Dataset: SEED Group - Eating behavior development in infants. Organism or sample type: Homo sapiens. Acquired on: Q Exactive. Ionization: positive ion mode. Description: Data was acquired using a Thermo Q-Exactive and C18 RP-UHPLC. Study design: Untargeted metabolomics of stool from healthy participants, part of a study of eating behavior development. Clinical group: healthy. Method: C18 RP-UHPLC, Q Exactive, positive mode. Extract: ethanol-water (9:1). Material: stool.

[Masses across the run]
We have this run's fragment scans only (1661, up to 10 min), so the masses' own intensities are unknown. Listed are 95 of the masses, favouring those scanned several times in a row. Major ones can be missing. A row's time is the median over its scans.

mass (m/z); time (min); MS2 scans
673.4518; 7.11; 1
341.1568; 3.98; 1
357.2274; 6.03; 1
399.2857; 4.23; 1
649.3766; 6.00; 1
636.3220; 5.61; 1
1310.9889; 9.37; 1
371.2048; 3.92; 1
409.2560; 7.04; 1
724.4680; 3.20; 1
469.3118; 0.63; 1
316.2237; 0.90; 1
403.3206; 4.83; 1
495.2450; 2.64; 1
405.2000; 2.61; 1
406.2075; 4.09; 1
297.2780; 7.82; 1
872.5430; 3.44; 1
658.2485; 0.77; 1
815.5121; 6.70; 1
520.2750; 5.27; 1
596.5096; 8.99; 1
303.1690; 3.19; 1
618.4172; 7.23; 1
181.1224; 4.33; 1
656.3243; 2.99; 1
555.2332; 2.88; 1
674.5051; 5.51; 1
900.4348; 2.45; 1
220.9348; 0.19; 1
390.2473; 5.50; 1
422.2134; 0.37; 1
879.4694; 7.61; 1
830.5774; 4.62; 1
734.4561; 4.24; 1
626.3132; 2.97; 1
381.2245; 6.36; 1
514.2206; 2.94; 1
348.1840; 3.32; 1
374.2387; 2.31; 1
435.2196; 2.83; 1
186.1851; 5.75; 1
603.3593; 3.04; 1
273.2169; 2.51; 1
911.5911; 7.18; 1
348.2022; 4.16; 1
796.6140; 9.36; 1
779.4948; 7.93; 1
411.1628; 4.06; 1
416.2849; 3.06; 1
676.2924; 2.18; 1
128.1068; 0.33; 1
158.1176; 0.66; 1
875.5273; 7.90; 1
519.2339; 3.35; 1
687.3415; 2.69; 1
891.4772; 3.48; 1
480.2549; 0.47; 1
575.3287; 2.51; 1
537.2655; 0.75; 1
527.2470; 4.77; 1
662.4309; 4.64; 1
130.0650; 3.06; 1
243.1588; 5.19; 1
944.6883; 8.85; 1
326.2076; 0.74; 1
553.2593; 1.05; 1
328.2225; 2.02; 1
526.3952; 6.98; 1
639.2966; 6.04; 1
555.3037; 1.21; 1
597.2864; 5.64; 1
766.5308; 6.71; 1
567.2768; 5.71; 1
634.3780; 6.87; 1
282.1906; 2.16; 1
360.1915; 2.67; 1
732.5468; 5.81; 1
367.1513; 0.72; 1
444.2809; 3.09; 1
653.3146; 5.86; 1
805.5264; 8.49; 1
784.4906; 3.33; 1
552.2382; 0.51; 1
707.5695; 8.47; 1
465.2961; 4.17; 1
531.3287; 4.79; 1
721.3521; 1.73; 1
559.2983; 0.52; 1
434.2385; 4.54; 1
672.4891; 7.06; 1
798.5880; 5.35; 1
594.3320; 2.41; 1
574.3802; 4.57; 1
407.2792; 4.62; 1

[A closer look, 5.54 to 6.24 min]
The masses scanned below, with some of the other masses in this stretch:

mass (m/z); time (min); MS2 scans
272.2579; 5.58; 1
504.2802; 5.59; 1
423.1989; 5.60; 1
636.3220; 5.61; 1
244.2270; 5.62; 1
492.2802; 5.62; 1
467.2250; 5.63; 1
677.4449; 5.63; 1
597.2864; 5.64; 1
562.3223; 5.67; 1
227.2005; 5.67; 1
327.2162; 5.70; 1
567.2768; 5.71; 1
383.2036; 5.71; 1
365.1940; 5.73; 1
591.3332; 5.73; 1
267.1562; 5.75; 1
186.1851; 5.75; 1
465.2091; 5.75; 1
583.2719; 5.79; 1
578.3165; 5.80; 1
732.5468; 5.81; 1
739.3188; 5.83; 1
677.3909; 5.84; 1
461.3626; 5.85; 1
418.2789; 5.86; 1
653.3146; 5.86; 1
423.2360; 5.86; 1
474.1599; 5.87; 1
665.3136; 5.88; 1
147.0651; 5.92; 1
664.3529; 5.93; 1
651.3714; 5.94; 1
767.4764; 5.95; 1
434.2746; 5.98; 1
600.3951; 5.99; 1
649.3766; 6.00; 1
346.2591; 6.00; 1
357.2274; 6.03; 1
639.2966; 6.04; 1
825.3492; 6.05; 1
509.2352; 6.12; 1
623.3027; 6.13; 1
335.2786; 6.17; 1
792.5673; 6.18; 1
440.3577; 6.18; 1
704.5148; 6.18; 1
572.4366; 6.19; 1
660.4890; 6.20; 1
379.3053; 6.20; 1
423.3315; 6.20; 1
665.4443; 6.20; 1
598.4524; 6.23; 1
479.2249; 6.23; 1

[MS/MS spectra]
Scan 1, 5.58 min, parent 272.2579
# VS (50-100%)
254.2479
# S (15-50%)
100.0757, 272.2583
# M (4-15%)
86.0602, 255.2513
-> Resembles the [M+H]+ spectrum of N-(10-hydroxy-10-methylundecyl)acetamide (CC(=O)NCCCCCCCCCC(C)(C)O, m/z 244.2271); the precursor differs by +C2H4. (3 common, 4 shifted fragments) So [M+H]+ of C16H33NO2. The scaffold is a hypothesis.
Fragment ions: 100.0757 C5H10NO+ | 254.2479 C16H32NO+ loss of H2O | 272.2583 C16H34NO2+ precursor

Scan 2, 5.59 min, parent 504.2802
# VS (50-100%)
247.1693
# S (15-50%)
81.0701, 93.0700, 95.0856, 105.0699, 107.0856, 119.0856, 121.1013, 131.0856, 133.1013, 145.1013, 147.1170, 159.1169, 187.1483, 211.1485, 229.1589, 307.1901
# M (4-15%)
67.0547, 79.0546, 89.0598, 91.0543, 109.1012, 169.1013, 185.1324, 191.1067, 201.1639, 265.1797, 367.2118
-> Likely formula C24H38O10 ([M+NH4]+, ion C24H42NO10+).
Fragment ions: 67.0547 C5H7+ | 79.0546 C6H7+ | 81.0701 C6H9+ | 89.0598 C4H9O2+ | 91.0543 C7H7+ | 93.0700 C7H9+ | 95.0856 C7H11+ | 105.0699 C8H9+ | 107.0856 C8H11+ | 109.1012 C8H13+ | 119.0856 C9H11+ | 121.1013 C9H13+ | 131.0856 C10H11+ | 145.1013 C11H13+ | 147.1170 C11H15+ | 159.1169 C12H15+ | 169.1013 C13H13+ | 185.1324 C14H17+ | 187.1483 C14H19+ | 191.1067 C12H15O2+ | 201.1639 C15H21+ | 211.1485 C16H19+ | 229.1589 C16H21O+ | 247.1693 C16H23O2+ | 265.1797 C16H25O3+ | 307.1901 C18H27O4+ | 367.2118 C20H31O6+

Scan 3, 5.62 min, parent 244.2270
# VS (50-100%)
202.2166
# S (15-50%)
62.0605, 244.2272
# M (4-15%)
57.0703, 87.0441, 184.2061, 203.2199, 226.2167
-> Likely formula C14H29NO2 ([M+H]+, ion C14H30NO2+). Likely class: Carboxylic acids and derivatives.
Fragment ions: 57.0703 C4H9+ | 62.0605 C2H8NO+ | 87.0441 C4H7O2+ | 184.2061 C12H26N+ loss of C2H4O2 | 202.2166 C12H28NO+ loss of C2H2O | 226.2167 C14H28NO+ loss of H2O | 244.2272 C14H30NO2+ precursor
Structure candidates for C14H29NO2 [M+H]+, most likely first: CCCCCCCCCCN(CCO)C(C)=O (in silico) 0.21 | something else 0.79

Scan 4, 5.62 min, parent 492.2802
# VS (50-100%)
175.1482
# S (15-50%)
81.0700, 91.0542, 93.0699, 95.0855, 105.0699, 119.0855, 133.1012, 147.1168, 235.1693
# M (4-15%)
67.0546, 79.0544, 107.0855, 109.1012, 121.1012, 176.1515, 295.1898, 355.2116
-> Likely formula C23H38O10 ([M+NH4]+, ion C23H42NO10+). Likely class: Carboxylic acids and derivatives.
Fragment ions: 67.0546 C5H7+ | 79.0544 C6H7+ | 81.0700 C6H9+ | 91.0542 C7H7+ | 93.0699 C7H9+ | 95.0855 C7H11+ | 105.0699 C8H9+ | 107.0855 C8H11+ | 109.1012 C8H13+ | 119.0855 C9H11+ | 121.1012 C9H13+ | 147.1168 C11H15+ | 175.1482 C13H19+ | 235.1693 C15H23O2+ | 295.1898 C17H27O4+ | 355.2116 C19H31O6+

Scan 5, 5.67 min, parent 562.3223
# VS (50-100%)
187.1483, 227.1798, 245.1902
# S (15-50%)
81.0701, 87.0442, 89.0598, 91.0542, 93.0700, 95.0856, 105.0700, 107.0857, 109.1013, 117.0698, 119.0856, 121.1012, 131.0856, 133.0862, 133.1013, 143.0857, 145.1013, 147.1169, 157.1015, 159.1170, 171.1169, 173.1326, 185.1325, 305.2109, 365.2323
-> Likely formula C27H44O11 ([M+NH4]+, ion C27H48NO11+).
Fragment ions: 81.0701 C6H9+ | 87.0442 C4H7O2+ | 89.0598 C4H9O2+ | 91.0542 C7H7+ | 93.0700 C7H9+ | 95.0856 C7H11+ | 105.0700 C8H9+ | 107.0857 C8H11+ | 109.1013 C8H13+ | 117.0698 C9H9+ | 119.0856 C9H11+ | 121.1012 C9H13+ | 131.0856 C10H11+ | 143.0857 C11H11+ | 145.1013 C11H13+ | 147.1169 C11H15+ | 157.1015 C12H13+ | 159.1170 C12H15+ | 171.1169 C13H15+ | 173.1326 C13H17+ | 185.1325 C14H17+ | 187.1483 C14H19+ | 227.1798 C17H23+ | 245.1902 C17H25O+ | 305.2109 C19H29O3+ | 365.2323 C21H33O5+

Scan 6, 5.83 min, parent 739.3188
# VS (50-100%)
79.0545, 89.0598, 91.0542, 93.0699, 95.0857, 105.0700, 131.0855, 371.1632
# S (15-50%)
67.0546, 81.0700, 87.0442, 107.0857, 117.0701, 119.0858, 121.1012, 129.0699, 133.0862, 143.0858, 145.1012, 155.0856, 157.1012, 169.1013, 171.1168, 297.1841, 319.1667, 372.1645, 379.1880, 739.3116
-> Low-mass fragments fit 171.1168 C13H15+, 169.1013 C13H13+, 157.1012 C12H13+, 155.0856 C12H11+, 145.1012 C11H13+, 143.0858 C11H11+, 131.0855 C10H11+, 129.0699 C10H9+, 121.1012 C9H13+, 119.0858 C9H11+, 117.0701 C9H9+, 107.0857 C8H11+, 105.0700 C8H9+, 95.0857 C7H11+, 93.0699 C7H9+, 91.0542 C7H7+, 89.0598 C4H9O2+, 87.0442 C4H7O2+, 81.0700 C6H9+, 79.0545 C6H7+, 67.0546 C5H7+. Possible markers: 91.0542 (benzyl or tropylium), 89.0598 (polyethylene glycol unit).

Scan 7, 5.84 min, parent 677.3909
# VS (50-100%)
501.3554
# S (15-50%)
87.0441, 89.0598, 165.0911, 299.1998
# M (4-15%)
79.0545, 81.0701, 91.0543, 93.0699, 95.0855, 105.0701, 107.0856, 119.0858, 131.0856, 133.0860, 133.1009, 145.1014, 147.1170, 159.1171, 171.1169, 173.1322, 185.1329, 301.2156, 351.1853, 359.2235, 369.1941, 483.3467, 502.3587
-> Low-mass fragments fit 173.1322 C13H17+, 171.1169 C13H15+, 159.1171 C12H15+, 147.1170 C11H15+, 145.1014 C11H13+, 131.0856 C10H11+, 119.0858 C9H11+, 107.0856 C8H11+, 105.0701 C8H9+, 95.0855 C7H11+, 93.0699 C7H9+, 91.0543 C7H7+, 89.0598 C4H9O2+, 87.0441 C4H7O2+, 81.0701 C6H9+, 79.0545 C6H7+. Possible markers: 89.0598 (polyethylene glycol unit). Tentative formulas, best first: C37H57O11+, score 0.32.

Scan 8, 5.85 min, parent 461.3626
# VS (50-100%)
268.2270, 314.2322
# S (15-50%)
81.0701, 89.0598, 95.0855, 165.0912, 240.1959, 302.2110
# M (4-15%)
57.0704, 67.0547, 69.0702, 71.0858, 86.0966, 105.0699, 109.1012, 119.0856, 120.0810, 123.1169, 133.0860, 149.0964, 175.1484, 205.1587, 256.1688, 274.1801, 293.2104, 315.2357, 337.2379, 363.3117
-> Low-mass fragments fit 149.0964 C10H13O+, 123.1169 C9H15+, 120.0810 C8H10N+, 119.0856 C9H11+, 109.1012 C8H13+, 105.0699 C8H9+, 95.0855 C7H11+, 89.0598 C4H9O2+, 86.0966 C5H12N+, 81.0701 C6H9+, 71.0858 C5H11+, 69.0702 C5H9+, 67.0547 C5H7+, 57.0704 C4H9+. Possible markers: 89.0598 (polyethylene glycol unit).

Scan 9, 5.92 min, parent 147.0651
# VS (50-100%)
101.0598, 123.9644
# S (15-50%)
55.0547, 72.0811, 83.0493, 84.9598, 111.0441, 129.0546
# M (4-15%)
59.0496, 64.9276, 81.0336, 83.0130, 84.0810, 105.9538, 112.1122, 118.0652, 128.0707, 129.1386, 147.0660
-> Tentatively adipic acid, O=C(O)CCCCC(=O)O (C6H10O4, [M+H]+).
Fragment ions: 55.0547 C4H7+ loss of C2H4O4 | 59.0496 C3H7O+ loss of C3H4O3 | 81.0336 C5H5O+ | 83.0130 C4H3O2+ | 83.0493 C5H7O+ loss of CH2O2 + H2O | 101.0598 C5H9O2+ loss of CH2O2 | 111.0441 C6H7O2+ loss of 2 H2O | 129.0546 C6H9O3+ loss of H2O | 147.0660 C6H11O4+ precursor
Structure candidates for C6H10O4 [M+H]+, most likely first: adipic acid, O=C(O)CCCCC(=O)O 0.69 | 2-Methylglutaric acid, CC(CCC(=O)O)C(=O)O 0.03 | something else 0.28

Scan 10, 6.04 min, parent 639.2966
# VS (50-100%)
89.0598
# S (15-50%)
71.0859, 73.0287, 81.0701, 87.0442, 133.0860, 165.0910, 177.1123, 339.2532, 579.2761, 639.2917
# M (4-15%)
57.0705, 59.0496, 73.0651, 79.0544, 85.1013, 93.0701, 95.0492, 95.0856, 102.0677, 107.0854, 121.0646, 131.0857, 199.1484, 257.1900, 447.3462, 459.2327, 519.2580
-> Mass differences fit C2H4O2 to 579.2761, C6H12O6 to 459.2327. Low-mass fragments fit 131.0857 C10H11+, 107.0854 C8H11+, 95.0856 C7H11+, 93.0701 C7H9+, 89.0598 C4H9O2+, 87.0442 C4H7O2+, 85.1013 C6H13+, 81.0701 C6H9+, 79.0544 C6H7+, 73.0651 C4H9O+, 73.0287 C3H5O2+, 71.0859 C5H11+, 59.0496 C3H7O+, 57.0705 C4H9+. Possible markers: 89.0598 (polyethylene glycol unit). Tentative formulas, best first: C27H47N2O15+, score 0.29; C39H43O8+, score 0.09.

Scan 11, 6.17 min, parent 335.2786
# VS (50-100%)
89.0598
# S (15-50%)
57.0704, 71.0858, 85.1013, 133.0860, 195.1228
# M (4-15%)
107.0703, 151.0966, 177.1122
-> Tentatively 2-[2-[2-(2-decoxyethoxy)ethoxy]ethoxy]ethanol, CCCCCCCCCCOCCOCCOCCOCCO or a related isomer (C18H38O5, [M+H]+). Likely class: Organooxygen compounds.
Fragment ions: 57.0704 C4H9+ | 71.0858 C5H11+ | 85.1013 C6H13+ | 107.0703 C4H11O3+ | 151.0966 C6H15O4+ | 195.1228 C8H19O5+

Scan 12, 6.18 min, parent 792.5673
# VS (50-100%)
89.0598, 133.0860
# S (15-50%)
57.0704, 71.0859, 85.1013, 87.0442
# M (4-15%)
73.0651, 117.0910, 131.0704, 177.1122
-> [M+NH4]+ of C38H78O15; probably CCCCCCCCCCOCCOCCOCCOCCOCCOCCOCCOCCOCCOCCOCCOCCOCCOCCO or a near isomer. Likely class: Organooxygen compounds.
Fragment ions: 57.0704 C4H9+ | 71.0859 C5H11+ | 73.0651 C4H9O+ | 85.1013 C6H13+ | 87.0442 C4H7O2+ | 89.0598 C4H9O2+ | 117.0910 C6H13O2+ | 131.0704 C6H11O3+ | 177.1122 C8H17O4+

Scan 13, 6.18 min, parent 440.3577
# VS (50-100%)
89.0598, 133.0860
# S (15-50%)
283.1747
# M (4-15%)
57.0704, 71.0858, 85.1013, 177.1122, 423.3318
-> Tentatively CCCCCCCCCCOCCOCCOCCOCCOCCOCCO or a related isomer (C22H46O7, [M+NH4]+). Likely class: Organooxygen compounds.
Fragment ions: 57.0704 C4H9+ | 71.0858 C5H11+ | 85.1013 C6H13+ | 89.0598 C4H9O2+ | 177.1122 C8H17O4+ | 283.1747 C12H27O7+ | 423.3318 C22H47O7+ loss of NH3

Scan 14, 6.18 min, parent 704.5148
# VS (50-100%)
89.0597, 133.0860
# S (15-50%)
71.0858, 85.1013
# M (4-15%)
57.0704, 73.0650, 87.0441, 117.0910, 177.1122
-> Tentatively CCCCCCCCCCOCCOCCOCCOCCOCCOCCOCCOCCOCCOCCOCCOCCO or a related isomer (C34H70O13, [M+NH4]+). Likely class: Organooxygen compounds.
Fragment ions: 57.0704 C4H9+ | 71.0858 C5H11+ | 73.0650 C4H9O+ | 85.1013 C6H13+ | 87.0441 C4H7O2+ | 89.0597 C4H9O2+ | 117.0910 C6H13O2+ | 177.1122 C8H17O4+

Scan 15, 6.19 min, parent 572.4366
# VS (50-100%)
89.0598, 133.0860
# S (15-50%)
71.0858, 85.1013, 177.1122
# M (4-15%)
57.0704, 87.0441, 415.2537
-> Tentatively CCCCCCCCCCOCCOCCOCCOCCOCCOCCOCCOCCOCCO or a related isomer (C28H58O10, [M+NH4]+). Likely class: Organooxygen compounds.
Fragment ions: 57.0704 C4H9+ | 71.0858 C5H11+ | 85.1013 C6H13+ | 87.0441 C4H7O2+ | 89.0598 C4H9O2+ | 177.1122 C8H17O4+ | 415.2537 C18H39O10+

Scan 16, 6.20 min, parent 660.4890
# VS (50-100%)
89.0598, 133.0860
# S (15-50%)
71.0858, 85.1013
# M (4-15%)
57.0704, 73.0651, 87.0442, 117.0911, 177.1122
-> Tentatively CCCCCCCCCCOCCOCCOCCOCCOCCOCCOCCOCCOCCOCCOCCO or a related isomer (C32H66O12, [M+NH4]+). Likely class: Organooxygen compounds.
Fragment ions: 57.0704 C4H9+ | 71.0858 C5H11+ | 73.0651 C4H9O+ | 85.1013 C6H13+ | 87.0442 C4H7O2+ | 89.0598 C4H9O2+ | 117.0911 C6H13O2+ | 177.1122 C8H17O4+

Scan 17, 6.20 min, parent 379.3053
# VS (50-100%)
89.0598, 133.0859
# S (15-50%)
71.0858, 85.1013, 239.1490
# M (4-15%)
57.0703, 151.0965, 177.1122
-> Tentatively 2-[2-[2-[2-(2-decoxyethoxy)ethoxy]ethoxy]ethoxy]ethanol, CCCCCCCCCCOCCOCCOCCOCCOCCO or a related isomer (C20H42O6, [M+H]+). Likely class: Organooxygen compounds.
Fragment ions: 57.0703 C4H9+ | 71.0858 C5H11+ | 85.1013 C6H13+ | 89.0598 C4H9O2+ | 151.0965 C6H15O4+ | 177.1122 C8H17O4+ | 239.1490 C10H23O6+

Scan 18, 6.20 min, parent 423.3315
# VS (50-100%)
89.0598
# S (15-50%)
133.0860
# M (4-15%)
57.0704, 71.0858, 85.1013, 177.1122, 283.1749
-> Elutes with scan 13, and the two masses fit one molecule, C22H46O7, as [M+NH4]+ there and [M+H]+ here. Tentatively CCCCCCCCCCOCCOCCOCCOCCOCCOCCO or a related isomer (C22H46O7, [M+H]+). Likely class: Organooxygen compounds.
Fragment ions: 57.0704 C4H9+ | 71.0858 C5H11+ | 85.1013 C6H13+ | 89.0598 C4H9O2+ | 177.1122 C8H17O4+ | 283.1749 C12H27O7+

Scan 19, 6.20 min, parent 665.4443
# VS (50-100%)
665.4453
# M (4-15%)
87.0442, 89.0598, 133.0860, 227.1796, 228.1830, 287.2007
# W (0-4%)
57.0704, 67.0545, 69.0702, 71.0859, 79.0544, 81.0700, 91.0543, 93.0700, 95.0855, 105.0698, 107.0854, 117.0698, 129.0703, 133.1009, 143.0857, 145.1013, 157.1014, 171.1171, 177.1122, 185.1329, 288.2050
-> Comes out with scan 16, and together they fit one molecule, C32H66O12, as [M+NH4]+ there and [M+Na]+ here. Tentatively CCCCCCCCCCOCCOCCOCCOCCOCCOCCOCCOCCOCCOCCOCCO or a related isomer (C32H66O12, [M+Na]+). Likely class: Organooxygen compounds. Another ion of the same compound would help confirm this.
Fragment ions: 57.0704 C4H9+ | 67.0545 C5H7+ | 69.0702 C5H9+ | 71.0859 C5H11+ | 79.0544 C6H7+ | 81.0700 C6H9+ | 87.0442 C4H7O2+ | 89.0598 C4H9O2+ | 91.0543 C7H7+ | 93.0700 C7H9+ | 95.0855 C7H11+ | 105.0698 C8H9+ | 107.0854 C8H11+ | 117.0698 C9H9+ | 129.0703 C10H9+ | 143.0857 C11H11+ | 145.1013 C11H13+ | 157.1014 C12H13+ | 171.1171 C13H15+ | 177.1122 C8H17O4+ | 185.1329 C14H17+ | 227.1796 C17H23+ | 287.2007 C19H27O2+ | 665.4453 C32H66NaO12+ precursor

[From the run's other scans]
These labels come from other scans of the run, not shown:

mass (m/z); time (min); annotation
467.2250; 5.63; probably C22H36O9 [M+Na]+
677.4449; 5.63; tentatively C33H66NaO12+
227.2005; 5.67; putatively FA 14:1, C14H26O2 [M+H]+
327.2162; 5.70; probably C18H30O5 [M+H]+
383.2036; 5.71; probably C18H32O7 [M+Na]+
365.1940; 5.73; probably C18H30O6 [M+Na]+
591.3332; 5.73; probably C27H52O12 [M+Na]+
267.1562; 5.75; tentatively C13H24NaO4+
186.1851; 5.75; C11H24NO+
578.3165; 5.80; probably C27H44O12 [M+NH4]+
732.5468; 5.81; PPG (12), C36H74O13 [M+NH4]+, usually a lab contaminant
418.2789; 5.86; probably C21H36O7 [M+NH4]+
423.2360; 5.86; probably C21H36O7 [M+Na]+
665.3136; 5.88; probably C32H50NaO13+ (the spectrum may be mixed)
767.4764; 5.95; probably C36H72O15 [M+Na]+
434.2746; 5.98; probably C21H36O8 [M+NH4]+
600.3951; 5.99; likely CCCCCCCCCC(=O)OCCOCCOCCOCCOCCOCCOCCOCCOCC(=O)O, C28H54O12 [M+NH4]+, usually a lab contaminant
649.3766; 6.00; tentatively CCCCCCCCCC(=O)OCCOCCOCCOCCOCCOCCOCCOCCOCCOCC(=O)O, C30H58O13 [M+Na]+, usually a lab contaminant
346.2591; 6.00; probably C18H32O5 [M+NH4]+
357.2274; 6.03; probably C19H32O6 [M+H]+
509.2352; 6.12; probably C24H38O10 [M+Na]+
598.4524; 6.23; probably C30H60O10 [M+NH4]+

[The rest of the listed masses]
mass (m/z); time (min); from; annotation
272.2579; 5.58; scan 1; probably C16H33NO2 [M+H]+
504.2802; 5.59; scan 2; probably C24H38O10 [M+NH4]+
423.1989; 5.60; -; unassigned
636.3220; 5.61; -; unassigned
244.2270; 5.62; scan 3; probably C14H29NO2 [M+H]+
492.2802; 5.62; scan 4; probably C23H38O10 [M+NH4]+
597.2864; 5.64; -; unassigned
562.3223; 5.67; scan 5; probably C27H44O11 [M+NH4]+
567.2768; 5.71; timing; probably [M+Na]+ of the molecule that gives 562.3223 (C27H44O11)
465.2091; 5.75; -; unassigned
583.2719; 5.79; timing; probably [M+Na]+ of the molecule that gives 578.3165 (C27H44O12)
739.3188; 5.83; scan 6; unassigned
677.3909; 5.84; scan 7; unassigned
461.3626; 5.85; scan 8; unassigned
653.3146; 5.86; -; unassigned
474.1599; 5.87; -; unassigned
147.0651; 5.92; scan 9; tentatively adipic acid, C6H10O4 [M+H]+
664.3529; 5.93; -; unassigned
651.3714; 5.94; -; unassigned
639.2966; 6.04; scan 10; unassigned
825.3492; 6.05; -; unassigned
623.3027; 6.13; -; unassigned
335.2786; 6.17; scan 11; tentatively 2-[2-[2-(2-decoxyethoxy)ethoxy]ethoxy]ethanol or an isomer, C18H38O5 [M+H]+, usually a lab contaminant
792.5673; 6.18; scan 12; likely CCCCCCCCCCOCCOCCOCCOCCOCCOCCOCCOCCOCCOCCOCCOCCOCCOCCO or an isomer, C38H78O15 [M+NH4]+, usually a lab contaminant
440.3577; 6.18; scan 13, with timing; probably [M+NH4]+ of the molecule that gives 423.3315 (tentatively CCCCCCCCCCOCCOCCOCCOCCOCCOCCO or an isomer), usually a lab contaminant
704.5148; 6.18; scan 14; tentatively CCCCCCCCCCOCCOCCOCCOCCOCCOCCOCCOCCOCCOCCOCCOCCO or an isomer, C34H70O13 [M+NH4]+, usually a lab contaminant
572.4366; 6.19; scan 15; tentatively CCCCCCCCCCOCCOCCOCCOCCOCCOCCOCCOCCOCCO or an isomer, C28H58O10 [M+NH4]+, usually a lab contaminant
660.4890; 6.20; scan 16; tentatively CCCCCCCCCCOCCOCCOCCOCCOCCOCCOCCOCCOCCOCCOCCO or an isomer, C32H66O12 [M+NH4]+, usually a lab contaminant
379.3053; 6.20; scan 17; tentatively 2-[2-[2-[2-(2-decoxyethoxy)ethoxy]ethoxy]ethoxy]ethanol or an isomer, C20H42O6 [M+H]+, usually a lab contaminant
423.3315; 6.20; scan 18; tentatively CCCCCCCCCCOCCOCCOCCOCCOCCOCCO or an isomer, C22H46O7 [M+H]+, usually a lab contaminant
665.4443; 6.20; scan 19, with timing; probably [M+Na]+ of the molecule that gives 660.4890 (tentatively CCCCCCCCCCOCCOCCOCCOCCOCCOCCOCCOCCOCCOCCOCCO or an isomer), usually a lab contaminant
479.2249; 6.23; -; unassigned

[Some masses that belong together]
- At 5.67 min, 2 masses probably come from one molecule, C27H44O11: 562.3223 [M+NH4]+ and 567.2768 [M+Na]+.
- At 5.80 min, 2 masses probably come from one molecule, C27H44O12: 578.3165 [M+NH4]+ and 583.2719 [M+Na]+.
- At 6.20 min, 2 masses probably come from one molecule, tentatively CCCCCCCCCCOCCOCCOCCOCCOCCOCCOCCOCCOCCOCCOCCO or an isomer (C32H66O12), usually a lab contaminant: 660.4890 [M+NH4]+ and 665.4443 [M+Na]+.
- At 6.20 min, 2 masses probably come from one molecule, tentatively CCCCCCCCCCOCCOCCOCCOCCOCCOCCO or an isomer (C22H46O7), usually a lab contaminant: 423.3315 [M+H]+ and 440.3577 [M+NH4]+.